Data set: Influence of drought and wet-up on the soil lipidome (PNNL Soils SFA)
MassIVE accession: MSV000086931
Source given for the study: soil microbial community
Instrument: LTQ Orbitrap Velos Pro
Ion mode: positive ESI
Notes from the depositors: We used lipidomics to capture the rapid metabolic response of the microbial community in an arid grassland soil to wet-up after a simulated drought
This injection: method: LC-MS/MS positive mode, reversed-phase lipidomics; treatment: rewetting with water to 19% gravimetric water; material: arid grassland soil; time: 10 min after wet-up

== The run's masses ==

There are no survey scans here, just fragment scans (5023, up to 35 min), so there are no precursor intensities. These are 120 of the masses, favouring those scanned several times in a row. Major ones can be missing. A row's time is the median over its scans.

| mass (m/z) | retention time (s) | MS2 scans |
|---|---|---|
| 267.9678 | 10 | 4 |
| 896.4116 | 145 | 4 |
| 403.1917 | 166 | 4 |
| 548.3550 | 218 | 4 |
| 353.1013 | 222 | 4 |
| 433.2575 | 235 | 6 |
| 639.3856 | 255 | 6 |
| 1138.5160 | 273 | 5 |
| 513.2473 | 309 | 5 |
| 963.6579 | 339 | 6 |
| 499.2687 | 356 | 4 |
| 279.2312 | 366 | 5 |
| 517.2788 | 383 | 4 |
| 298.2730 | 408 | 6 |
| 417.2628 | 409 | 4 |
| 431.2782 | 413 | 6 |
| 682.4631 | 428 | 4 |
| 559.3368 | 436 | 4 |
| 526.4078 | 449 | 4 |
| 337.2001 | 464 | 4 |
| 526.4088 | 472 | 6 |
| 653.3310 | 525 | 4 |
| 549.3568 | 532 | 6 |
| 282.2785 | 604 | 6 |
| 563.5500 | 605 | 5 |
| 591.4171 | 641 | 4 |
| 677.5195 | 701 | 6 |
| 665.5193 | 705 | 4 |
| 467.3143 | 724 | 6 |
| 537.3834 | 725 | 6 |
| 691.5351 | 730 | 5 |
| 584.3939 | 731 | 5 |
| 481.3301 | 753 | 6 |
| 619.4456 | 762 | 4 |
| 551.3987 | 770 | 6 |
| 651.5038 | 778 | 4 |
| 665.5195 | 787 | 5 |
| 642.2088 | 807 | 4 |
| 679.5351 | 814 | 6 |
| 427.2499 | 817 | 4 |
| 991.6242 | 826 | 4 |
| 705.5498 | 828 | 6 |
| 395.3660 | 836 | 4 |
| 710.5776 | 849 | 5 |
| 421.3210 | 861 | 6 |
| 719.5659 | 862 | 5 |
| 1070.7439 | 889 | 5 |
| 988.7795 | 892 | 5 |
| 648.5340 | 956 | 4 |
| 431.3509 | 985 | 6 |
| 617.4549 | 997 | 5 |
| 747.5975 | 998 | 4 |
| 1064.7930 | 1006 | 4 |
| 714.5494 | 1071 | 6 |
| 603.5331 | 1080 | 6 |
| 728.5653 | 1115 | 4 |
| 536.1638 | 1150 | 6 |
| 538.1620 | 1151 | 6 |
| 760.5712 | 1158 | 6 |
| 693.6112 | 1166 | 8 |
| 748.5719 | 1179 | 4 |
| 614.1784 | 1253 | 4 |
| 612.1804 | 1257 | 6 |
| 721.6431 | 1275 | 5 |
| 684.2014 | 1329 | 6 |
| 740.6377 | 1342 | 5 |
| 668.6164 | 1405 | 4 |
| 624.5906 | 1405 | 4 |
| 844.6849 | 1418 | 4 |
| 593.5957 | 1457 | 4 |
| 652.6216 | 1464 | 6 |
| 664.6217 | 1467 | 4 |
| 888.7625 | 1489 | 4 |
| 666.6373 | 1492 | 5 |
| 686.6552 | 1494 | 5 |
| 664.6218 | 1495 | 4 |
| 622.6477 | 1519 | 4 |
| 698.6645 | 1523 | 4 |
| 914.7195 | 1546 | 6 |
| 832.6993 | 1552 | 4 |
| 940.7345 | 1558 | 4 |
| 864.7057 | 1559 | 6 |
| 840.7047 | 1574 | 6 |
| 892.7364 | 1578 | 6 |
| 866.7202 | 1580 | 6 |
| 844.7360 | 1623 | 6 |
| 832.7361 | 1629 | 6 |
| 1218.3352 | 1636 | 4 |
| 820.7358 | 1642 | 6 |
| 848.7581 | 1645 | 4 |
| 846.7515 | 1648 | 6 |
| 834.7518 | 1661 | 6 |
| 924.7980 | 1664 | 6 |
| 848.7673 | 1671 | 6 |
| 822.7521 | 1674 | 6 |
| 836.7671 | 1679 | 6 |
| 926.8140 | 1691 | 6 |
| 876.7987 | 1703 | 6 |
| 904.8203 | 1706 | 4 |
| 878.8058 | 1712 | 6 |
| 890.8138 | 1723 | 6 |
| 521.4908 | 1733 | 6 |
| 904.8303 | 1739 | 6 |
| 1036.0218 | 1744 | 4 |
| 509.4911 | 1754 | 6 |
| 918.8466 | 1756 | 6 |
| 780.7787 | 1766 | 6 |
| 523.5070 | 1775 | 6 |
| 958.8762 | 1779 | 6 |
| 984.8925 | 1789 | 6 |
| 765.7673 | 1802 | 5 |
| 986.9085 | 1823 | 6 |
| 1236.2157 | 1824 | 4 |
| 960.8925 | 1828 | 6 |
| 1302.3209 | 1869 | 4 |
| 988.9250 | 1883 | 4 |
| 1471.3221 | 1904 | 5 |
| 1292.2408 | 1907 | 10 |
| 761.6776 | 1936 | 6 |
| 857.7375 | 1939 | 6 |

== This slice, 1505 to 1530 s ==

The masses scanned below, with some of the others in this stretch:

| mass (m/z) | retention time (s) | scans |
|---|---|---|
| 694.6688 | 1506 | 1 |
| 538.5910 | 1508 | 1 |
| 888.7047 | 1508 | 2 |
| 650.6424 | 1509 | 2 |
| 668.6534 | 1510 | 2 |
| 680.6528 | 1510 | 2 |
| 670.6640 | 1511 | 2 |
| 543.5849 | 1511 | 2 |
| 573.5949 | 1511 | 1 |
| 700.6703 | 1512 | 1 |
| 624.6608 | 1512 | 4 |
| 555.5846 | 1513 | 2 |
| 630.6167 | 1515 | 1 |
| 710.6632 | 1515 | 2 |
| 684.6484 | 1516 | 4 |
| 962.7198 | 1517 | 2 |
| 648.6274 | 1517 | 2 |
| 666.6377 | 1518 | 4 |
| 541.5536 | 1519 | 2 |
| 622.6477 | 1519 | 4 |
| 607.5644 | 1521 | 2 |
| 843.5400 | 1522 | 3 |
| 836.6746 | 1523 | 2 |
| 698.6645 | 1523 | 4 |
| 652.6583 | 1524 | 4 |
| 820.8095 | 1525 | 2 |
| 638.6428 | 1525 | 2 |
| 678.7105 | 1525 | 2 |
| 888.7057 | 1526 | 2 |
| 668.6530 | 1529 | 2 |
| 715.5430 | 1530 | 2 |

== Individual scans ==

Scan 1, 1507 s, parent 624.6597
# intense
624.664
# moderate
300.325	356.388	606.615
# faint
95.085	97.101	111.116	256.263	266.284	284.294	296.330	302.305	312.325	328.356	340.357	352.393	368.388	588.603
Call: Tentative composition C41H86NO2+. This scan alone may not settle the call.
Peak formulas, by exact mass: 624.664 precursor | 368.388 C24H50NO+ | 356.388 C23H50NO+ | 352.393 C24H50N+ | 340.357 C22H46NO+ | 328.356 C21H46NO+ | 312.325 C20H42NO+ | 300.325 C19H42NO+ | 296.330 C20H42N+ | 284.294 C18H38NO+ | 266.284 C18H36N+ | 111.116 C8H15+ | 97.101 C7H13+

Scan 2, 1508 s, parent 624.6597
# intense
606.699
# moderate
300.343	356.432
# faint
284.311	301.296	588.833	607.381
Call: Tentative composition C41H86NO2+. This scan alone may not settle the call. Some main peaks are unassigned, so the spectrum may be mixed.

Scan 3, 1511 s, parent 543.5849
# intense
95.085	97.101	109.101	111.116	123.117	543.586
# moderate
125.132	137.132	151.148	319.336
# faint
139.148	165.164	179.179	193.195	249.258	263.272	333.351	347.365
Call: Tentative composition C39H75+.
Peak formulas, by exact mass: 543.586 precursor | 319.336 C23H43+ | 179.179 C13H23+ | 165.164 C12H21+ | 151.148 C11H19+ | 139.148 C10H19+ | 137.132 C10H17+ | 125.132 C9H17+ | 123.117 C9H15+ | 111.116 C8H15+ | 109.101 C8H13+ | 97.101 C7H13+ | 95.085 C7H11+

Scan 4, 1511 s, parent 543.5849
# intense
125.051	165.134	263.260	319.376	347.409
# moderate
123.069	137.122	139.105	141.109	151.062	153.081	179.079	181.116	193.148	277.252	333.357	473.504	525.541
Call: Tentative composition C39H75+. This scan alone may not settle the call. Some main peaks are unassigned, so the spectrum may be mixed.

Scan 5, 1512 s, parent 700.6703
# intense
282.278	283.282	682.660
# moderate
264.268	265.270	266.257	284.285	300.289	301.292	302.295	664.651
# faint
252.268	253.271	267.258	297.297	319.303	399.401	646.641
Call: Composition C43H88NO5+; not identified further. The selected precursor is its M+2 isotope peak.

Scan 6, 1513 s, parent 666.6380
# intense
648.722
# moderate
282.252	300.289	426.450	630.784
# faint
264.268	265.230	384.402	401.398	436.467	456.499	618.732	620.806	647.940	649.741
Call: Tentative composition C42H84NO4+. Some main peaks are unassigned, so the spectrum may be mixed.

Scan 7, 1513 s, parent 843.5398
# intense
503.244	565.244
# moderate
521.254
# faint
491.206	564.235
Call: Tentative composition C53H71N4O5+.
Peak formulas, by exact mass: 565.244 C33H33N4O5+ | 521.254 C32H33N4O3+ | 503.244 C32H31N4O2+

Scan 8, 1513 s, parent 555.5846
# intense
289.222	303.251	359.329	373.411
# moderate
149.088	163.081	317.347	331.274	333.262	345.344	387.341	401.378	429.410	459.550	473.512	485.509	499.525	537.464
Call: Composition C40H75+; not identified further. This scan alone may not settle the call. Some main peaks are unassigned, so the spectrum may be mixed.

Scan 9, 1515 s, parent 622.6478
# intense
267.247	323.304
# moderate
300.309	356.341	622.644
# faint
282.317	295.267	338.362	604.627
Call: Tentative composition C41H84NO2+. This scan alone may not settle the call. Some main peaks are unassigned, so the spectrum may be mixed.

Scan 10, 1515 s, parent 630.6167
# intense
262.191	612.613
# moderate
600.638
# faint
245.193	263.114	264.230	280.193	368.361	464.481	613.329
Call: Tentative composition C42H80NO2+. This scan alone may not settle the call.

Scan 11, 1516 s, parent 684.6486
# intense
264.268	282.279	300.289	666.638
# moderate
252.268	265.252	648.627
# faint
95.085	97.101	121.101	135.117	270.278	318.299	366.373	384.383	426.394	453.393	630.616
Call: Tentatively the lipid Cer 42:0;O4 (C42H85NO5, [M+H]+).
Peak formulas, by exact mass: 666.638 C42H84NO4+ loss of H2O | 648.627 C42H82NO3+ loss of 2 H2O | 630.616 C42H80NO2+ loss of 3 H2O | 384.383 C24H50NO2+ | 318.299 C18H40NO3+ | 300.289 C18H38NO2+ | 282.279 C18H36NO+ | 265.252 C18H33O+ | 264.268 C18H34N+ | 252.268 C17H34N+

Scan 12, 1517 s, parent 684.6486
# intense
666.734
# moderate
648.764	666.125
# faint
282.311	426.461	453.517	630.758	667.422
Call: Tentative composition C42H86NO5+. Some main peaks are unassigned, so the spectrum may be mixed.

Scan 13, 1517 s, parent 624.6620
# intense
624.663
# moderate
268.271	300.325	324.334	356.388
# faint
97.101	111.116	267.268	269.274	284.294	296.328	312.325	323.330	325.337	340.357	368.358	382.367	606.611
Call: Tentative composition C41H86NO2+. This scan alone may not settle the call.
Peak formulas, by exact mass: 624.663 precursor | 356.388 C23H50NO+ | 340.357 C22H46NO+ | 323.330 C22H43O+ | 312.325 C20H42NO+ | 300.325 C19H42NO+ | 284.294 C18H38NO+ | 267.268 C18H35O+ | 111.116 C8H15+ | 97.101 C7H13+

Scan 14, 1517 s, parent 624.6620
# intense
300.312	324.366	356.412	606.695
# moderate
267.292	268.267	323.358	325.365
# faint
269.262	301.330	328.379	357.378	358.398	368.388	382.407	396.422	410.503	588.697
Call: Tentative composition C41H86NO2+. This scan alone may not settle the call. Some main peaks are unassigned, so the spectrum may be mixed.

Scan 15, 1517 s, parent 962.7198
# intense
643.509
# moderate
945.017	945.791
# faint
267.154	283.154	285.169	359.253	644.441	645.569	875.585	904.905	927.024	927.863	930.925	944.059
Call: Composition C63H96NO6+; not identified further. Likely class: Glycerolipids. This scan alone may not settle the call.

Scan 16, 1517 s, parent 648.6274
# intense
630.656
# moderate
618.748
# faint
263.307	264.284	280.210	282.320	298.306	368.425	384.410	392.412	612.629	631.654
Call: Tentative composition C42H82NO3+. Another ion of the same compound would help confirm this. Some main peaks are unassigned, so the spectrum may be mixed.

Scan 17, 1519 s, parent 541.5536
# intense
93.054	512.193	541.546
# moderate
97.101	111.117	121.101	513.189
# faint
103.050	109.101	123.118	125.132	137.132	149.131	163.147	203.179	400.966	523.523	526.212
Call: By mass alone: 137.132 C10H17+, 125.132 C9H17+, 121.101 C9H13+, 111.117 C8H15+, 109.101 C8H13+, 103.050 C3H7N2O2+, 97.101 C7H13+, 93.054 C3H9O3+. No confident formula. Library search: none.

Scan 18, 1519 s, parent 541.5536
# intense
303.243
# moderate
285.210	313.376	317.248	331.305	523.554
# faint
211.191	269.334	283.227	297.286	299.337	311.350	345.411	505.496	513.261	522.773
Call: Tentative composition C35H73O3+. This scan alone may not settle the call. Some main peaks are unassigned, so the spectrum may be mixed.

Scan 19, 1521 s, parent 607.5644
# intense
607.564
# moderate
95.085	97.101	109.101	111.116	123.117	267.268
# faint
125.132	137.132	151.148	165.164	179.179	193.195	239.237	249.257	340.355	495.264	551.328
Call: Composition C39H75O4+; not identified further. Likely class: Glycerolipids.
Peak formulas, by exact mass: 607.564 precursor | 267.268 C18H35O+ | 249.257 C18H33+ | 239.237 C16H31O+ | 165.164 C12H21+ | 151.148 C11H19+ | 137.132 C10H17+ | 125.132 C9H17+ | 123.117 C9H15+ | 111.116 C8H15+ | 109.101 C8H13+ | 97.101 C7H13+ | 95.085 C7H11+

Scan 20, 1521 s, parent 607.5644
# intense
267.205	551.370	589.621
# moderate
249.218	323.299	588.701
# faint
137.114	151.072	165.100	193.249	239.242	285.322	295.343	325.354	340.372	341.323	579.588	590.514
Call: Composition C39H75O4+; not identified further. This scan alone may not settle the call.

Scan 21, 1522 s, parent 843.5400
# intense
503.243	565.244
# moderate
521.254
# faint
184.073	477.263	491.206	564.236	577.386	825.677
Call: Tentative composition C53H71N4O5+.
Peak formulas, by exact mass: 565.244 C33H33N4O5+ | 521.254 C32H33N4O3+ | 503.243 C32H31N4O2+

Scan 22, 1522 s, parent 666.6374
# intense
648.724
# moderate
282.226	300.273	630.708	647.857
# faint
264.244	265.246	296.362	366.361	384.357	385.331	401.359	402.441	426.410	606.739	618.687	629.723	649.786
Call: Tentative composition C42H84NO4+. Some main peaks are unassigned, so the spectrum may be mixed.

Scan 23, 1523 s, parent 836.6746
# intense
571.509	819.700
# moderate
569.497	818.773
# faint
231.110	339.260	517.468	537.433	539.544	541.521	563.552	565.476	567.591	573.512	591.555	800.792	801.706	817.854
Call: Composition C53H90NO6+; not identified further. Likely class: Glycerolipids. This scan alone may not settle the call.
Peak formulas, by exact mass: 569.497 C41H63N+•

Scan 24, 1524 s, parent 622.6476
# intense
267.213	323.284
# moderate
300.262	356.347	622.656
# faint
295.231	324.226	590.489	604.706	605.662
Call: Tentative composition C41H84NO2+. This scan alone may not settle the call.

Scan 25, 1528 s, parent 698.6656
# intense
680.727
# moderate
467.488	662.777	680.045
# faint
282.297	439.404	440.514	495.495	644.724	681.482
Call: Composition C43H88NO5+; not identified further. This scan alone may not settle the call. Some main peaks are unassigned, so the spectrum may be mixed.

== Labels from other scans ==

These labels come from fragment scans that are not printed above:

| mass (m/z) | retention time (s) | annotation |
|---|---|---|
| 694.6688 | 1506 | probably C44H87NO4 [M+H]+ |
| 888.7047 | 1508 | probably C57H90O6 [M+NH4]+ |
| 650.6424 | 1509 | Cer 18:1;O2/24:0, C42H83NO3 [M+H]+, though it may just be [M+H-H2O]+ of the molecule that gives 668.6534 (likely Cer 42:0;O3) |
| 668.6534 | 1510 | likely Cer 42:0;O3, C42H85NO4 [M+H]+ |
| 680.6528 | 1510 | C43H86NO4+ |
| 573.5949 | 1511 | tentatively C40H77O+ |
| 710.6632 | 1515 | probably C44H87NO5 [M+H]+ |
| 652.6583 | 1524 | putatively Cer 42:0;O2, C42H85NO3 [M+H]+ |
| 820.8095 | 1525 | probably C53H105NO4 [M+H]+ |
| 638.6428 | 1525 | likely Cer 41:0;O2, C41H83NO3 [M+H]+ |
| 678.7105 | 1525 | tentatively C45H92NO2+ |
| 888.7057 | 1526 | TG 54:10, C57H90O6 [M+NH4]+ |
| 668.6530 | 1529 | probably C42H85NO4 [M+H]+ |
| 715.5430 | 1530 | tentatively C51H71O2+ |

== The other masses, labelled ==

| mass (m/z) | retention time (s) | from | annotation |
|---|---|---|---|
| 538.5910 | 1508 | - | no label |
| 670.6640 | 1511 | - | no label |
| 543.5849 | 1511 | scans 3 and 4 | tentatively C39H75+ |
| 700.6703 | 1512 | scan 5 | perhaps an isotope peak of C43H88NO5+ |
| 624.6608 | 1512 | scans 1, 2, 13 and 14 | tentatively C41H86NO2+ |
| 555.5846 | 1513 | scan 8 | probably C40H75+ (the spectrum may be mixed) |
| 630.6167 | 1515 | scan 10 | tentatively C42H80NO2+ |
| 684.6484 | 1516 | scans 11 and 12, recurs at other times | tentatively Cer 42:0;O4, C42H85NO5 [M+H]+ (perhaps background, or a peak's tail) |
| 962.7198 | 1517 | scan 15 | probably C63H96NO6+ |
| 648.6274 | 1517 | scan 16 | tentatively C42H82NO3+ (the spectrum may be mixed) |
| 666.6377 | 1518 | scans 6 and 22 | tentatively C42H84NO4+ (the spectrum may be mixed) |
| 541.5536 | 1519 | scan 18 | tentatively C35H73O3+ (the spectrum may be mixed) |
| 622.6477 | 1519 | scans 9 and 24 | tentatively C41H84NO2+ (the spectrum may be mixed) |
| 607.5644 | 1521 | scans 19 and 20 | C39H75O4+ |
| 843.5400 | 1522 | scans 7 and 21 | tentatively C53H71N4O5+ |
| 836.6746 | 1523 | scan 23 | probably C53H90NO6+ |
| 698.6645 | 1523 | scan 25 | probably C43H88NO5+ (the spectrum may be mixed) |